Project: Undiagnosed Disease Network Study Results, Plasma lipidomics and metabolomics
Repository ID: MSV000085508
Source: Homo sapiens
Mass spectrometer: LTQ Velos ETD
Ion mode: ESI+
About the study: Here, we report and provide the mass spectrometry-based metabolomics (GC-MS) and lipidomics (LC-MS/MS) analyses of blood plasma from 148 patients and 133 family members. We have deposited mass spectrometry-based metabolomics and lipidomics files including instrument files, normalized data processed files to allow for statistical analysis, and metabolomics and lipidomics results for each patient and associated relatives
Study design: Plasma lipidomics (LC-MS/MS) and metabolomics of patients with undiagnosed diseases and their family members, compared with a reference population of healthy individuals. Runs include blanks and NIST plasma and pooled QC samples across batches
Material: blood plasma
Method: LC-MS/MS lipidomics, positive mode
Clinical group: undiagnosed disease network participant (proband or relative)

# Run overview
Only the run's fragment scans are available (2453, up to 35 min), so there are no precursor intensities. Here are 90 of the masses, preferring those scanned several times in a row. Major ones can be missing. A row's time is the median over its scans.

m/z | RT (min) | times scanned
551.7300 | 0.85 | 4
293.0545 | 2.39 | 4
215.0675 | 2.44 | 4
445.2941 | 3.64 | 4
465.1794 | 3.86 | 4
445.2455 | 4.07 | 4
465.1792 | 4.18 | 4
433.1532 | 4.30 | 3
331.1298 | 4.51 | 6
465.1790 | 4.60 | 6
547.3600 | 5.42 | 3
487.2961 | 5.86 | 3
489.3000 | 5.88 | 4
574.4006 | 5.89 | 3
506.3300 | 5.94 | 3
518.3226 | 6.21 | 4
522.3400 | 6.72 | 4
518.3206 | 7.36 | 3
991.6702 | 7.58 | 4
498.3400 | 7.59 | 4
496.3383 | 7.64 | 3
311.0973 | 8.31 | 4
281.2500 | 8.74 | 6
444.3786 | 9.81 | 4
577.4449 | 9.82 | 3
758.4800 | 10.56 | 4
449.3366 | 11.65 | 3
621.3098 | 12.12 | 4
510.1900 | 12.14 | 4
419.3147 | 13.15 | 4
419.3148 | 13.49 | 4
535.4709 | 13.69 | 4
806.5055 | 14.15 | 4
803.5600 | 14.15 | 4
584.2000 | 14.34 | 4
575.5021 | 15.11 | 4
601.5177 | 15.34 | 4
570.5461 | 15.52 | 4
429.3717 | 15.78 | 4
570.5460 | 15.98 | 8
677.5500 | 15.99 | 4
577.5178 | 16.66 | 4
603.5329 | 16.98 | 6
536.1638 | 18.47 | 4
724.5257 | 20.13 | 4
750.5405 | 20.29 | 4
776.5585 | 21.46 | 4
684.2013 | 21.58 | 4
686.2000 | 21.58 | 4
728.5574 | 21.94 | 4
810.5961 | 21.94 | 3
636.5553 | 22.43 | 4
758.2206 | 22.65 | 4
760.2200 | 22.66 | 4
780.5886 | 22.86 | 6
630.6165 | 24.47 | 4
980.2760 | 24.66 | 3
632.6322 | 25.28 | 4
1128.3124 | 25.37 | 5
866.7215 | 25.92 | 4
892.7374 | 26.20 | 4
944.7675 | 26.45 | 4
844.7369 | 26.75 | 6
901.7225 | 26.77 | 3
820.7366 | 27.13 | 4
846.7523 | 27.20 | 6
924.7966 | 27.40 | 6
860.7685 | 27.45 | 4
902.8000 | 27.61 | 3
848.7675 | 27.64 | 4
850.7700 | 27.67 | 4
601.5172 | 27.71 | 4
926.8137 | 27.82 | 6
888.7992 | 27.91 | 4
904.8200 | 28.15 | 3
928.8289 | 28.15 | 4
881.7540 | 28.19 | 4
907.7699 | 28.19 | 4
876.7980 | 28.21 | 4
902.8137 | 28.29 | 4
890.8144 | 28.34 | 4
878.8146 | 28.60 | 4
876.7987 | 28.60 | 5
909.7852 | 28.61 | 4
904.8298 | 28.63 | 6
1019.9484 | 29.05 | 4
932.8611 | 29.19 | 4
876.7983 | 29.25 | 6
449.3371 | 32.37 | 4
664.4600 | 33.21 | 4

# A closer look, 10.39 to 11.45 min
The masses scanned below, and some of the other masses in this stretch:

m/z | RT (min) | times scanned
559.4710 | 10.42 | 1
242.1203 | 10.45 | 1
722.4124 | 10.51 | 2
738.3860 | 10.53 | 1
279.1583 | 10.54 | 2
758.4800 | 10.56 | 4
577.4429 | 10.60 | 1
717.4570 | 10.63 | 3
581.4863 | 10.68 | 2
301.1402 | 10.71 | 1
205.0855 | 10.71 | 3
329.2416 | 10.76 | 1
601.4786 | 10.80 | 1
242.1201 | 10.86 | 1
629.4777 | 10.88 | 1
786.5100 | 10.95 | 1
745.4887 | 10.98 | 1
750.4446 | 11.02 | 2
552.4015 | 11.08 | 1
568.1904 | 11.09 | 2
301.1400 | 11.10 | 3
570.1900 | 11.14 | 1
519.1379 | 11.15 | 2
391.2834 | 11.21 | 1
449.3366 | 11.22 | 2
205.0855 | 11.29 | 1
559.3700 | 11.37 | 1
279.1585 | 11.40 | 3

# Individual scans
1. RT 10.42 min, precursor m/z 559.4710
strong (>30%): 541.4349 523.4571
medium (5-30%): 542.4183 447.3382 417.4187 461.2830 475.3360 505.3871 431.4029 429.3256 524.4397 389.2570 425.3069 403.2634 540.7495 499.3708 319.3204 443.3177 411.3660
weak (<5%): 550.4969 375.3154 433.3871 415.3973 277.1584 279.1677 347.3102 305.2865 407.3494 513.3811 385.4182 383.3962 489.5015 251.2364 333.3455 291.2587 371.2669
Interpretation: Composition C36H63O4+; not identified further. A better scan would help confirm this.

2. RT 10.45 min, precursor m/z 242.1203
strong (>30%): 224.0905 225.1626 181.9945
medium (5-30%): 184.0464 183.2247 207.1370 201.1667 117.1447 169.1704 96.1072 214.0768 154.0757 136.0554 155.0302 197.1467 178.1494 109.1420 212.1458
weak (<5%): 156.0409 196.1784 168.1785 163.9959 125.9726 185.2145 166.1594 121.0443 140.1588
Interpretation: Ion formula probably C12H20NO2S+. A better scan would help confirm this. Some main peaks are unassigned, so the spectrum may be mixed.

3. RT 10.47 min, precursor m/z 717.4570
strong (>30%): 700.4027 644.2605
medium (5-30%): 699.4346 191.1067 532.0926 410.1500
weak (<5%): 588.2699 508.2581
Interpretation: Ion formula probably C42H61N4O6+. A better scan would help confirm this. Some main peaks are unassigned, so the spectrum may be mixed.

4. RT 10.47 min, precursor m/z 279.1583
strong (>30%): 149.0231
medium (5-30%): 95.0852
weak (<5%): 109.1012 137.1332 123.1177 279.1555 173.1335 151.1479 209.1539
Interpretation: Tentatively Dibutyl phthalate, CCCCOC(=O)c1ccccc1C(=O)OCCCC or a related isomer (C16H22O4, [M+H]+). (p = 0.51).
Fragment ions:
279.1555: C16H23O4+ (precursor)
149.0231: C8H5O3+
109.1012: C8H13+
95.0852: C7H11+

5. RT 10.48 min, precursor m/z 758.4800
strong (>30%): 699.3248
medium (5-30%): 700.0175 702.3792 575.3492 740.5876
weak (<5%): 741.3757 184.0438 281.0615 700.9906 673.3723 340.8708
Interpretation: Ion formula probably C44H64N5O6+. This ion alone may not settle the call. Some main peaks are unassigned, so the spectrum may be mixed.

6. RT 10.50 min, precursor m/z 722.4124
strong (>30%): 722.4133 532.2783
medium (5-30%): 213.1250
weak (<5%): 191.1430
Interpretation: [M+Na]+ of C42H57N3O6; best candidate, uncertain: Antioxidant TH-1790, Cc1cc(C(C)(C)C)c(O)c(C)c1Cn1c(=O)n(Cc2c(C)cc(C(C)(C)C)c(O)c2C)c(=O)n(Cc2c(C)cc(C(C)(C)C)c(O)c2C)c1=O. (p = 0.57).
Fragment ions:
722.4133: C42H57N3NaO6+ (precursor)
213.1250: C13H18NaO+
191.1430: C13H19O+
Chance of each structure for C42H57N3O6 [M+Na]+:
Antioxidant TH-1790, Cc1cc(C(C)(C)C)c(O)c(C)c1Cn1c(=O)n(Cc2c(C)cc(C(C)(C)C)c(O)c2C)c(=O)n(Cc2c(C)cc(C(C)(C)C)c(O)c2C)c1=O (0.57)
CCc1cc(Cn2c(=O)n(Cc3cc(CC)c(O)c(C(C)(C)C)c3)c(=O)n(Cc3cc(CC)c(O)c(C(C)(C)C)c3)c2=O)cc(C(C)(C)C)c1O (0.04)
CC(C)c1cc(Cn2c(=O)n(Cc3cc(C(C)C)c(O)c(C(C)C)c3)c(=O)n(Cc3cc(C(C)C)c(O)c(C(C)C)c3)c2=O)cc(C(C)C)c1O (0.04)
not listed (0.35)

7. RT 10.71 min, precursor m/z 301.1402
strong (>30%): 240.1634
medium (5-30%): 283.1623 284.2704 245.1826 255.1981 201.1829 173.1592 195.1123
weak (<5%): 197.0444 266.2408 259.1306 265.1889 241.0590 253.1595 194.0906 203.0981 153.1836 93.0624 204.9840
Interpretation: Ion formula probably C16H22NaO4+. A better scan would help confirm this.

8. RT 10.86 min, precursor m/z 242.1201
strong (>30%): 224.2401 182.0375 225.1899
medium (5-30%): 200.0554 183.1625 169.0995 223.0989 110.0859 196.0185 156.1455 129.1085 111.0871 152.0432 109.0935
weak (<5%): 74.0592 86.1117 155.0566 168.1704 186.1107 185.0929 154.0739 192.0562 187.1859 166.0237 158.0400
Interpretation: Ion formula probably C12H20NO2S+. A better scan would help confirm this. Some main peaks are unassigned, so the spectrum may be mixed.

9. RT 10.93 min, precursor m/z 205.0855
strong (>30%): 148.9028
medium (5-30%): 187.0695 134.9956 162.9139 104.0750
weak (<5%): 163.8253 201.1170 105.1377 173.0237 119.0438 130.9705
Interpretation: Ion formula probably C12H13O3+. A better scan would help confirm this. Some main peaks are unassigned, so the spectrum may be mixed.

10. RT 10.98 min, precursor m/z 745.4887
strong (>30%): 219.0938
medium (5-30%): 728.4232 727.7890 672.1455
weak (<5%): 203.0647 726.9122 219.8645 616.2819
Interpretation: Ion formula probably C44H65N4O6+. This ion alone may not settle the call.

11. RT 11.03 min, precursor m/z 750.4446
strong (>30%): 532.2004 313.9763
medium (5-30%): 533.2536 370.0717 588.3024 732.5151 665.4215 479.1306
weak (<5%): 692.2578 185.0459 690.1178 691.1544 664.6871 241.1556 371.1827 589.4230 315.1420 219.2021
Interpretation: Ion formula probably C44H61N3NaO6+. A better scan would help confirm this. Some main peaks are unassigned, so the spectrum may be mixed.

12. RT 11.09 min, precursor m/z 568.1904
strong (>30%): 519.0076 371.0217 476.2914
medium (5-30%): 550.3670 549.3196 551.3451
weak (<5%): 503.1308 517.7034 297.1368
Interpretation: Reads as siloxane background ion. A better scan would help confirm this. (p = 0.93)

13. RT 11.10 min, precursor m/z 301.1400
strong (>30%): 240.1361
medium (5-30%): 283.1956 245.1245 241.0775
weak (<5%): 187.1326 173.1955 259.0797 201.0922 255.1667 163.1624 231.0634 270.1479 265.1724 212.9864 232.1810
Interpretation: C16H22NaO4+; most likely C16H22O4 as [M+Na]+. No structure assigned. This ion alone may not settle the call. (p = 0.93).
Fragment ions:
240.1361: C13H20O4+•
187.1326: C10H19O3+

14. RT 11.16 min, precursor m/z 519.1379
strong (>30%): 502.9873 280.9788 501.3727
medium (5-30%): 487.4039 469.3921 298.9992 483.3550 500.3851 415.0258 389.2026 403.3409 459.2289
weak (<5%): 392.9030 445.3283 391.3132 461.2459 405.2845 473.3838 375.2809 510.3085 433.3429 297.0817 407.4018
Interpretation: Reads as siloxane background ion. A better scan would help confirm this. (p = 0.93)

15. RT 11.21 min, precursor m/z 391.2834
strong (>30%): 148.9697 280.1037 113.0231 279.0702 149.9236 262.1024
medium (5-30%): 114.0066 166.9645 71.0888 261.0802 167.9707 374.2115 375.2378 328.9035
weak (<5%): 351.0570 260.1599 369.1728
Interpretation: Ion formula probably C24H39O4+. Some main peaks are unassigned, so the spectrum may be mixed.

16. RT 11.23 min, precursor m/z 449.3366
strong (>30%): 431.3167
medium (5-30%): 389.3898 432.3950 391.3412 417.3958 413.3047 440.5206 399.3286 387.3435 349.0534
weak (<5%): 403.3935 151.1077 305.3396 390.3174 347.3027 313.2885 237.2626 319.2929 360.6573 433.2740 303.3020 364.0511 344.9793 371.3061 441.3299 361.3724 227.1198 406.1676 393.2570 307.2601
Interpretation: Ion formula probably C26H45N2O4+. A better scan would help confirm this. Some main peaks are unassigned, so the spectrum may be mixed.

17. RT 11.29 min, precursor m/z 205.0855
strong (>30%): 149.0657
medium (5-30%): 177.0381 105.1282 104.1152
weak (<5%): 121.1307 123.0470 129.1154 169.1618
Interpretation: Ion formula probably C12H13O3+. A better scan would help confirm this. Some main peaks are unassigned, so the spectrum may be mixed.

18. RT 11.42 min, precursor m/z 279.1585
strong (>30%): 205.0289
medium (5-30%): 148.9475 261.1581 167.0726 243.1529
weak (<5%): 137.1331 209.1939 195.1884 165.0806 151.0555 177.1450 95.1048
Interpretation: Composition C16H23O4+; not identified further. A better scan would help confirm this. Some main peaks are unassigned, so the spectrum may be mixed.

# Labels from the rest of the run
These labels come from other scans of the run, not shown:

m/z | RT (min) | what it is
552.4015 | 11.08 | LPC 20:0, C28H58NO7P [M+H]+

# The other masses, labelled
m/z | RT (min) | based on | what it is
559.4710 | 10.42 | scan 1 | probably C36H63O4+
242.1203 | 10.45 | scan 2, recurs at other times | tentatively C12H20NO2S+ (the spectrum may be mixed) (perhaps background, or a peak's tail)
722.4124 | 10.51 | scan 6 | tentatively Antioxidant TH-1790, C42H57N3O6 [M+Na]+, usually a lab contaminant
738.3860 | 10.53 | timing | probably [M+K]+ of the molecule that gives 722.4124 (tentatively Antioxidant TH-1790), usually a lab contaminant
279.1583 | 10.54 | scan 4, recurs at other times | tentatively Dibutyl phthalate or an isomer, C16H22O4 [M+H]+, usually a lab contaminant (perhaps background, or a peak's tail)
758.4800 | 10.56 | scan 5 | tentatively C44H64N5O6+ (the spectrum may be mixed)
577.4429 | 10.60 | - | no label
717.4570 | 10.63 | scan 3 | tentatively C42H61N4O6+ (the spectrum may be mixed)
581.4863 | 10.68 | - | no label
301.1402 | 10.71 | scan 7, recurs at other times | tentatively C16H22NaO4+ (perhaps background, or a peak's tail)
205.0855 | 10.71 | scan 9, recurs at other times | tentatively C12H13O3+ (the spectrum may be mixed) (perhaps background, or a peak's tail)
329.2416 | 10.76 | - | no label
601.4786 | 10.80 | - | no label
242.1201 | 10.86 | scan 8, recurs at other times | tentatively C12H20NO2S+ (the spectrum may be mixed) (perhaps background, or a peak's tail)
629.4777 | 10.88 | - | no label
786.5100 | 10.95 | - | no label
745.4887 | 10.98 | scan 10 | tentatively C44H65N4O6+
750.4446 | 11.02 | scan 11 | tentatively C44H61N3NaO6+ (the spectrum may be mixed)
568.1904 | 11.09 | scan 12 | probably a siloxane background ion
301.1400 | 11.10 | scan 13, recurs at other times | probably C16H22O4 [M+Na]+ (perhaps background, or a peak's tail)
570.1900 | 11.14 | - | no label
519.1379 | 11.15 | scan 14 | probably a siloxane background ion
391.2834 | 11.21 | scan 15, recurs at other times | tentatively C24H39O4+ (the spectrum may be mixed) (perhaps background, or a peak's tail)
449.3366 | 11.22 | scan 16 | tentatively C26H45N2O4+ (the spectrum may be mixed)
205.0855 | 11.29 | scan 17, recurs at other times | tentatively C12H13O3+ (the spectrum may be mixed) (perhaps background, or a peak's tail)
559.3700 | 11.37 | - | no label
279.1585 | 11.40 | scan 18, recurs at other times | probably C16H23O4+ (the spectrum may be mixed) (perhaps background, or a peak's tail)

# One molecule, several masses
- At 10.51 min, 2 masses probably come from one molecule, tentatively Antioxidant TH-1790 (C42H57N3O6), usually a lab contaminant: 722.4124 [M+Na]+ and 738.3860 [M+K]+.